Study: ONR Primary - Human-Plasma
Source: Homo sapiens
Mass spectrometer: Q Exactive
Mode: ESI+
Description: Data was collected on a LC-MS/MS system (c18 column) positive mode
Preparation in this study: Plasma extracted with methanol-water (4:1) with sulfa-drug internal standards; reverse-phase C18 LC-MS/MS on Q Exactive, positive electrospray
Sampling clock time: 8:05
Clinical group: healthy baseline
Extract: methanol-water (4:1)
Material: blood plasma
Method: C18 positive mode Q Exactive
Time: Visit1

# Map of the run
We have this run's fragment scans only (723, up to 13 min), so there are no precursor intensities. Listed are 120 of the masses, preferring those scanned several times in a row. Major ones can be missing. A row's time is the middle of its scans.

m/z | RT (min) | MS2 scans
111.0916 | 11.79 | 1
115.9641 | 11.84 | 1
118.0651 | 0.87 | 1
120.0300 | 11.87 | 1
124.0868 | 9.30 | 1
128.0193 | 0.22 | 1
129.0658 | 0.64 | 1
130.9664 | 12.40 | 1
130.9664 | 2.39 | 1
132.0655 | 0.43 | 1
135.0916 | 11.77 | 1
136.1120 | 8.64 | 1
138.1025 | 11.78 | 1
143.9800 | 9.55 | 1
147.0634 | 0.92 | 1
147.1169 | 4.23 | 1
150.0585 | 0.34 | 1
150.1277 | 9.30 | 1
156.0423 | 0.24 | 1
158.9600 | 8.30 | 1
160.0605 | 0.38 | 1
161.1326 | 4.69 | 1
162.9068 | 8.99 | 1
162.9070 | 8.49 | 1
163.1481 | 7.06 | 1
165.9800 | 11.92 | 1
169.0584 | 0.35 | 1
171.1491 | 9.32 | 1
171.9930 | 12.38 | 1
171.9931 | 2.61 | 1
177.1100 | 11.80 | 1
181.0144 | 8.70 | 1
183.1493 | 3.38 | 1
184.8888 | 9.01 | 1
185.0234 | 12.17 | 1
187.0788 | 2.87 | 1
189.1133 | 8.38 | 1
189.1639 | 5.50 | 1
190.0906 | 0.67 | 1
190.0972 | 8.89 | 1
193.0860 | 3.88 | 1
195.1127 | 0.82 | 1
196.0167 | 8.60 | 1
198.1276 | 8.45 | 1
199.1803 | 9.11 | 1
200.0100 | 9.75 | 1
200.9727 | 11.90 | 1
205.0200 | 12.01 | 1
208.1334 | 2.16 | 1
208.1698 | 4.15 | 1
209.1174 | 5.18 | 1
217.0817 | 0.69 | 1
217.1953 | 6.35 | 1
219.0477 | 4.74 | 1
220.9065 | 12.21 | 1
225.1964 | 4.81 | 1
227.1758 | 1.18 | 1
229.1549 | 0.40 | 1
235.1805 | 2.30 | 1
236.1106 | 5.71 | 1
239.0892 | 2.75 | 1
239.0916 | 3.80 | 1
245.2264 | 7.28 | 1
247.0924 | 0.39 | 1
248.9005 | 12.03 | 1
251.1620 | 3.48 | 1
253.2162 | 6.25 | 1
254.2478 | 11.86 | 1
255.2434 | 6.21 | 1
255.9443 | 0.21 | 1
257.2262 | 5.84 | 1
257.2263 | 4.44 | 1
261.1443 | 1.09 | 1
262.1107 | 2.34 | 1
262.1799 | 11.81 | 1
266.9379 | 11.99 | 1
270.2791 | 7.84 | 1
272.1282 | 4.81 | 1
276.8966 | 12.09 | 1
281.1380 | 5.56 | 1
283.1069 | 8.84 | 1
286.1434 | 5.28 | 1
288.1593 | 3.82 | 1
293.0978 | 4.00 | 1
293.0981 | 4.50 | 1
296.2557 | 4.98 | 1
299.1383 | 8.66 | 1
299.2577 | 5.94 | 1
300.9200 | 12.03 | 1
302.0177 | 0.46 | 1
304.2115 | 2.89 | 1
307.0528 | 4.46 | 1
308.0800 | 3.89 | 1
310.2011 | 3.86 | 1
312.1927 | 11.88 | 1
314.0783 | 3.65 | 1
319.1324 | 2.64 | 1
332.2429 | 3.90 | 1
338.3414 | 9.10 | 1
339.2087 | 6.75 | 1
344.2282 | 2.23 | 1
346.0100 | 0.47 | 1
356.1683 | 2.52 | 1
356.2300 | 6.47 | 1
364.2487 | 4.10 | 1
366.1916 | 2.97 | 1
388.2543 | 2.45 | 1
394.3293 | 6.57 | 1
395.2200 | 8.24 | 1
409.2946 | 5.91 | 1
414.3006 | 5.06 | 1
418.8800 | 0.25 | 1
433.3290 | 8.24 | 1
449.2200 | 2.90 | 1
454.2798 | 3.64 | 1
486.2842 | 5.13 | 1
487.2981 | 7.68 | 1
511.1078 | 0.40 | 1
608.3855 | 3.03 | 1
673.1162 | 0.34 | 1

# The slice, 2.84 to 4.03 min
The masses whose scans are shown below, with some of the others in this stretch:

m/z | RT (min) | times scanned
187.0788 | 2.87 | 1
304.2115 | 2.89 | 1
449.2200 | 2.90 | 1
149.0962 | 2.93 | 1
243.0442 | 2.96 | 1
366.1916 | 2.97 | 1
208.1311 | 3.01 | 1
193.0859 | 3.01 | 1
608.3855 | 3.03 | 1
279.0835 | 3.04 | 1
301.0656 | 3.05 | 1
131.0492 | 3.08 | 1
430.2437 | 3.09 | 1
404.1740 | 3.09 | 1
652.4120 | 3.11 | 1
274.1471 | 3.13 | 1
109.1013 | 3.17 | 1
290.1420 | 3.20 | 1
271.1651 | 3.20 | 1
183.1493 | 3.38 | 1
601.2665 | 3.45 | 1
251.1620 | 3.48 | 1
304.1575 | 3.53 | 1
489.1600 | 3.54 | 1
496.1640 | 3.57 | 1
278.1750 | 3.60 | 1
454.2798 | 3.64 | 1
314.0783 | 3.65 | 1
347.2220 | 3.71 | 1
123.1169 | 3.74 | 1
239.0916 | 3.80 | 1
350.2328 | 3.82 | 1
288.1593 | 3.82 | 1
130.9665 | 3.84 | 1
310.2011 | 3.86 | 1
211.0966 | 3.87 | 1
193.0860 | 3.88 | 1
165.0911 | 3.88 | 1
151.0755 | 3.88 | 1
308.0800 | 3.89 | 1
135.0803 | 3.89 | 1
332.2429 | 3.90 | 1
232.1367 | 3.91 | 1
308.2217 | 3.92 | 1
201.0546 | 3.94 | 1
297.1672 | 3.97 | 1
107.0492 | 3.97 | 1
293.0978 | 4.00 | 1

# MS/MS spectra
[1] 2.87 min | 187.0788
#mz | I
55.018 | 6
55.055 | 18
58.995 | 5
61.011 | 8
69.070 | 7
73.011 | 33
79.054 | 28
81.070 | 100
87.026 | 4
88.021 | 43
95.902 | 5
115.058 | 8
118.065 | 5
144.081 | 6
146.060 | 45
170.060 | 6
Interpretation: Composition C9H15O2S+; not identified further. This ion alone may not settle the call.
Assigned peaks: 55.018 = C3H3O+; 55.055 = C4H7+; 58.995 = C2H3S+; 61.011 = C2H5S+; 69.070 = C5H9+; 73.011 = C3H5S+; 79.054 = C6H7+; 81.070 = C6H9+; 87.026 = C4H7S+; 115.058 = C6H11S+

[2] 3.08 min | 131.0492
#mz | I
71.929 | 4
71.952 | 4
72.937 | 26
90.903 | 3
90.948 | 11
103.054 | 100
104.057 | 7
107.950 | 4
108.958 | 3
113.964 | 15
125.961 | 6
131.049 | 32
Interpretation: Composition C9H7O+; not identified further.
Assigned peaks: 103.054 = C8H7+; 131.049 = precursor
Ranked candidates for C9H8O2 [M+H-H2O]+: 14% Cinnamic acid, O=C(O)C=Cc1ccccc1; 86% other

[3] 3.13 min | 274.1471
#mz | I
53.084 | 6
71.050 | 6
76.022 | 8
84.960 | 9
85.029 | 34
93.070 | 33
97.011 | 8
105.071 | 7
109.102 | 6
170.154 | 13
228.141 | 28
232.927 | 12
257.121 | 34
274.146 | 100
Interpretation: Composition C13H24NO3S+; not identified further.
Assigned peaks: 71.050 = C4H7O+; 76.022 = C2H6NS+; 85.029 = C4H5O2+; 93.070 = C7H9+; 97.011 = C5H5S+; 105.071 = C8H9+; 109.102 = C8H13+; 170.154 = C10H20NO+; 228.141 = C12H22NOS+; 257.121 = C13H21O3S+; 274.146 = precursor

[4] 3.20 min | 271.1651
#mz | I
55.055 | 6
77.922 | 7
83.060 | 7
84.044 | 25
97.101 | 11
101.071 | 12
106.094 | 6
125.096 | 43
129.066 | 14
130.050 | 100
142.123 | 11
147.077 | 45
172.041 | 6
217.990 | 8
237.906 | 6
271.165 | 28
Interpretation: C13H23N2O4+; most likely C13H22N2O4 as [M+H]+. No structure assigned. Class: Carboxylic acids and derivatives.
Assigned peaks: 55.055 = C4H7+; 83.060 = C4H7N2+; 84.044 = C4H6NO+; 97.101 = C7H13+; 101.071 = C4H9N2O+; 125.096 = C8H13O+; 129.066 = C5H9N2O2+; 130.050 = C5H8NO3+; 142.123 = C8H16NO+; 147.077 = C5H11N2O3+; 271.165 = precursor

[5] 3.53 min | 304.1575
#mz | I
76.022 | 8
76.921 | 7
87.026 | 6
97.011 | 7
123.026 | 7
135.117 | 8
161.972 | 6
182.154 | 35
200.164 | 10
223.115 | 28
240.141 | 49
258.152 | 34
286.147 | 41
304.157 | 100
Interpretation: Best ion formula, uncertain: C14H26NO4S+.
Assigned peaks: 76.022 = C2H6NS+; 87.026 = C4H7S+; 97.011 = C5H5S+; 123.026 = C7H7S+; 135.117 = C10H15+; 182.154 = C11H20NO+; 200.164 = C11H22NO2+; 223.115 = C13H19OS+; 240.141 = C13H22NOS+; 258.152 = C13H24NO2S+; 286.147 = C14H24NO3S+; 304.157 = precursor
Ranked candidates for C14H25NO4S [M+H]+: 18% O=C(O)CCCCCCCCCC1NC(C(=O)O)CS1 (in silico); 82% other

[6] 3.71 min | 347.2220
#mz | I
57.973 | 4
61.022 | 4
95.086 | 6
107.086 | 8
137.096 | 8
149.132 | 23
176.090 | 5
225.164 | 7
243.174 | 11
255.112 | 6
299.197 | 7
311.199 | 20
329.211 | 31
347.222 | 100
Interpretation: Composition C21H31O4+; not identified further.
Assigned peaks: 95.086 = C7H11+; 107.086 = C8H11+; 137.096 = C9H13O+; 149.132 = C11H17+; 225.164 = C17H21+; 243.174 = C17H23O+; 311.199 = C21H27O2+; 329.211 = C21H29O3+; 347.222 = precursor

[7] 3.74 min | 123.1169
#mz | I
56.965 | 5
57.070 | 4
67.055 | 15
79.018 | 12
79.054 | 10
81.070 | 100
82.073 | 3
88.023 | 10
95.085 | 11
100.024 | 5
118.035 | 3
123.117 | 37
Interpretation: Composition C9H15+; not identified further.
Assigned peaks: 67.055 = C5H7+; 79.054 = C6H7+; 81.070 = C6H9+; 95.085 = C7H11+; 123.117 = precursor

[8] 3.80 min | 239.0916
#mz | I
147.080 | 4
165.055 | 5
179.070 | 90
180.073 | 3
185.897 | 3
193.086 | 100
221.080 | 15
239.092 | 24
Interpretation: C12H15O5+; most likely C12H14O5 as [M+H]+. No structure assigned.
Assigned peaks: 165.055 = C9H9O3+; 179.070 = C10H11O3+; 193.086 = C11H13O3+; 221.080 = C12H13O4+; 239.092 = precursor
Ranked candidates for C12H14O5 [M+H]+: 25% 3-carboxy-4-methyl-5-propylene-2-furanpropanoic acid, CC=Cc1oc(CCC(=O)O)c(C(=O)O)c1C; 14% 3,4-dimethyl-5-carboxyethyl-2-furanacrylic acid, Cc1c(C=CC(=O)O)oc(CCC(=O)O)c1C; 4% CC1=CC(=O)C(CC(=O)O)(CC(=O)O)C(C)=C1; 3% CC1=CC=C(C)C(CC(=O)O)(CC(=O)O)C1=O; 54% other

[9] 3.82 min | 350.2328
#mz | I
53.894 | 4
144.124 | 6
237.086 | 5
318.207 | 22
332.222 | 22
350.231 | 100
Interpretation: Composition C20H32NO4+; not identified further.
Assigned peaks: 318.207 = C19H28NO3+; 332.222 = C20H30NO3+; 350.231 = precursor

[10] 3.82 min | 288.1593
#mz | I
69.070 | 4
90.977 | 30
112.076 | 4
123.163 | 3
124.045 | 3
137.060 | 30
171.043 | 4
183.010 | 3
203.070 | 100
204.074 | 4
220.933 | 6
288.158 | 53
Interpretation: Composition C17H22NO3+; not identified further.
Assigned peaks: 69.070 = C5H9+; 137.060 = C8H9O2+; 203.070 = C12H11O3+; 288.158 = precursor

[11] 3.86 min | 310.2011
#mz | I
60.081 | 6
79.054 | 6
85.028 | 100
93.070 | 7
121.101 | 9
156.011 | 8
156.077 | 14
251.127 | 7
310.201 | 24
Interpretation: [M+H]+ of CAR 10:3, C17H27NO4 (rule-based lipid annotation). Double-bond position and branching are not determined.
Assigned peaks: 60.081 = C3H10N+; 79.054 = C6H7+; 85.028 = C4H5O2+; 93.070 = C7H9+; 121.101 = C9H13+; 251.127 = C14H19O4+; 310.201 = precursor

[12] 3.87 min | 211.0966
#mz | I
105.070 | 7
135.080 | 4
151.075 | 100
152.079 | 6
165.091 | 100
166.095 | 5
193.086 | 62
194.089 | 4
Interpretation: Tentatively 3-(3,5-dimethoxyphenyl)propanoic acid, COc1cc(CCC(=O)O)cc(OC)c1 or a related isomer (C11H14O4, [M+H]+). Class: Phenylpropanoic acids.
Assigned peaks: 105.070 = C8H9+; 135.080 = C9H11O+; 151.075 = C9H11O2+; 165.091 = C10H13O2+; 193.086 = C11H13O3+
Ranked candidates for C11H14O4 [M+H]+: 38% 3-(3,5-dimethoxyphenyl)propanoic acid, COc1cc(CCC(=O)O)cc(OC)c1; 62% other

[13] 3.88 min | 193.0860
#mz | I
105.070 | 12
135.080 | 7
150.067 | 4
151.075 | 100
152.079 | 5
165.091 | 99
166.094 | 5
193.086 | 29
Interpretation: Comes out with scan 12, and the two masses fit one molecule, C11H14O4, as [M+H]+ there and [M+H-H2O]+ here. The ion is then C11H13O3+.
Assigned peaks: 105.070 = C8H9+; 135.080 = C9H11O+; 151.075 = C9H11O2+; 165.091 = C10H13O2+; 193.086 = precursor

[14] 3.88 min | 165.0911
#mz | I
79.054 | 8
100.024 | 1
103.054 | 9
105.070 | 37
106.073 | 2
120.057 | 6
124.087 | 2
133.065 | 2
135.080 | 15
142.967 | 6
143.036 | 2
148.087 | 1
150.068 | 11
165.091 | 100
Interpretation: Composition C10H13O2+; not identified further. May be an in-source fragment.
Assigned peaks: 79.054 = C6H7+; 103.054 = C8H7+; 105.070 = C8H9+; 120.057 = C8H8O+•; 133.065 = C9H9O+; 135.080 = C9H11O+; 150.068 = C9H10O2+•; 165.091 = precursor

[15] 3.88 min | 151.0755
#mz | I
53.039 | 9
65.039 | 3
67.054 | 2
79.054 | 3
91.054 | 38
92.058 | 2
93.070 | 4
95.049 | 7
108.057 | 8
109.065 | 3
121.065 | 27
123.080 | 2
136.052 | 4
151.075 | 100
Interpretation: Composition C9H11O2+; not identified further. Class: Benzene and substituted derivatives. May be an in-source fragment.
Assigned peaks: 53.039 = C4H5+; 65.039 = C5H5+; 67.054 = C5H7+; 79.054 = C6H7+; 91.054 = C7H7+; 93.070 = C7H9+; 95.049 = C6H7O+; 108.057 = C7H8O+•; 109.065 = C7H9O+; 121.065 = C8H9O+; 123.080 = C8H11O+; 151.075 = precursor

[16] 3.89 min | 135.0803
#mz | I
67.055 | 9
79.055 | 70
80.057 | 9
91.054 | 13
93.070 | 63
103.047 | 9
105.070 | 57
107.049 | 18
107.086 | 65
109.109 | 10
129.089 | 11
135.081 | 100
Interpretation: Composition C9H11O+; not identified further.
Assigned peaks: 67.055 = C5H7+; 79.055 = C6H7+; 91.054 = C7H7+; 93.070 = C7H9+; 105.070 = C8H9+; 107.049 = C7H7O+; 107.086 = C8H11+; 135.081 = precursor

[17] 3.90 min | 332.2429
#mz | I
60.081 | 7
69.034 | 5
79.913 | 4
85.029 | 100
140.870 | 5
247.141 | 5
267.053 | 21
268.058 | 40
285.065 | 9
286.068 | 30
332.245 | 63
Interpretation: Level 3: CAR 10:0;O | C17H33NO5 | [M+H]+. Only the carbons, unsaturation and extra oxygens of the chain are known.
Assigned peaks: 60.081 = C3H10N+; 69.034 = C4H5O+; 85.029 = C4H5O2+; 332.245 = precursor

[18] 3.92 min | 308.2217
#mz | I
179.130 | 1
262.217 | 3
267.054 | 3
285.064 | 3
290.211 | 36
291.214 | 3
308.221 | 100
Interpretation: C18H30NO3+; most likely C18H29NO3 as [M+H]+. No structure assigned.
Assigned peaks: 262.217 = C17H28NO+; 290.211 = C18H28NO2+; 308.221 = precursor
Ranked candidates for C18H29NO3 [M+H]+: 6% 1-hydroxy-12-(5-hydroxy-6-methylpyridin-2-yl)dodecan-6-one, Cc1nc(CCCCCCC(=O)CCCCCO)ccc1O; 4% 12-(4-hydroxyanilino)dodecanoic acid, O=C(O)CCCCCCCCCCCNc1ccc(O)cc1; 3% O=C(O)CC1(CN2CC3(CCCCC3)CC2=O)CCCCC1; 87% other

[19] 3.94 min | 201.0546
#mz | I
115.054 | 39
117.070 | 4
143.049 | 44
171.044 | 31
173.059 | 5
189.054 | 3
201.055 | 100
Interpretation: Composition C12H9O3+; not identified further. Class: Benzodioxoles.
Assigned peaks: 115.054 = C9H7+; 117.070 = C9H9+; 143.049 = C10H7O+; 171.044 = C11H7O2+; 173.059 = C11H9O2+; 201.055 = precursor

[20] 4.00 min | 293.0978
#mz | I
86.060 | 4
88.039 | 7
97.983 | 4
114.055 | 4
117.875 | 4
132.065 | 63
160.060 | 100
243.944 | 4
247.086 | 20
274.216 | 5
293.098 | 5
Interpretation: Level 2: EDTA | C10H16N2O8 | [M+H]+ | O=C(O)CN(CCN(CC(=O)O)CC(=O)O)CC(=O)O. Class: Organic acids and derivatives > Carboxylic acids and derivatives.
Assigned peaks: 86.060 = C4H8NO+; 88.039 = C3H6NO2+; 114.055 = C5H8NO2+; 132.065 = C5H10NO3+; 160.060 = C6H10NO4+ (*CCN(CC(=O)O)CC(=O)O); 293.098 = precursor

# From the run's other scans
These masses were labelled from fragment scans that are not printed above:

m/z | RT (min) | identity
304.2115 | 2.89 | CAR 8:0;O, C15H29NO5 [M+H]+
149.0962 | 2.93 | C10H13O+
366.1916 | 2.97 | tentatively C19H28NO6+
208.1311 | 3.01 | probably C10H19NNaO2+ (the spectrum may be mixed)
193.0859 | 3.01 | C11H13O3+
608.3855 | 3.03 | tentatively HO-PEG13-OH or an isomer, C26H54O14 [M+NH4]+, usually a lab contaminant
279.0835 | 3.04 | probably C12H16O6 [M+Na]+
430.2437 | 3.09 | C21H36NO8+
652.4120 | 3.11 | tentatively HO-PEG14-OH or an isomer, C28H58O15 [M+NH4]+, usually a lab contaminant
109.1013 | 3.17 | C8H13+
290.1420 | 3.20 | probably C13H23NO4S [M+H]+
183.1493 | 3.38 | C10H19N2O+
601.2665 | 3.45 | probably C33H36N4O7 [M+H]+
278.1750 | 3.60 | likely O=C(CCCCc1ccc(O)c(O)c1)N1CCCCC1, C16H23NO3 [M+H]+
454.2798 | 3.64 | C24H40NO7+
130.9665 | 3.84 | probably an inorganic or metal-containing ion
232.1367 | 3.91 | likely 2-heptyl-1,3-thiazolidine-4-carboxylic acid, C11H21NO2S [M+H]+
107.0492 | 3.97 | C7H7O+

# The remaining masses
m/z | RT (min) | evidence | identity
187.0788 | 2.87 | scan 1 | probably C9H15O2S+
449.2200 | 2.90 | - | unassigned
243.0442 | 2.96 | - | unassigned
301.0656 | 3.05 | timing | probably [M+2Na-H]+ of the molecule that gives 279.0835 (C12H16O6)
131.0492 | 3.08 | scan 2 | C9H7O+
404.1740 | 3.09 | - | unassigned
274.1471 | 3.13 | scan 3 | C13H24NO3S+
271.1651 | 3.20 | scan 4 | probably C13H22N2O4 [M+H]+
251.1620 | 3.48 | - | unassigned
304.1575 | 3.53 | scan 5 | tentatively C14H26NO4S+
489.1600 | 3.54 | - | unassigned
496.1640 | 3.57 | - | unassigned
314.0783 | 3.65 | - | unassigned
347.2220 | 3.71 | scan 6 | C21H31O4+
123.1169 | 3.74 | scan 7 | C9H15+
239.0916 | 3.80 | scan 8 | probably C12H14O5 [M+H]+
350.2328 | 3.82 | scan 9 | C20H32NO4+
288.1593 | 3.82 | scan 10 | C17H22NO3+
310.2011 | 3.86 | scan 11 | CAR 10:3, C17H27NO4 [M+H]+
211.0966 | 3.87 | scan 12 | tentatively 3-(3,5-dimethoxyphenyl)propanoic acid or an isomer, C11H14O4 [M+H]+
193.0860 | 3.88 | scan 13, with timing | probably [M+H-H2O]+ of the molecule that gives 211.0966 (tentatively 3-(3,5-dimethoxyphenyl)propanoic acid or an isomer)
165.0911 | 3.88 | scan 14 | C10H13O2+
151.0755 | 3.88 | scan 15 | C9H11O2+
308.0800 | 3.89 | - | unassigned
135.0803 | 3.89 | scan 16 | C9H11O+
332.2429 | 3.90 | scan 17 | CAR 10:0;O, C17H33NO5 [M+H]+
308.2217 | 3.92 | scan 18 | probably C18H29NO3 [M+H]+
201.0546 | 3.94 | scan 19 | C12H9O3+
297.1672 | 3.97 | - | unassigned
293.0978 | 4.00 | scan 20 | putatively EDTA, C10H16N2O8 [M+H]+, usually a lab contaminant

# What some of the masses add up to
- At 3.04 min, 2 masses probably come from one molecule, C12H16O6: 279.0835 [M+Na]+ and 301.0656 [M+2Na-H]+.
- At 3.87 min, 2 masses probably come from one molecule, tentatively 3-(3,5-dimethoxyphenyl)propanoic acid or an isomer (C11H14O4): 211.0966 [M+H]+ and 193.0860 [M+H-H2O]+.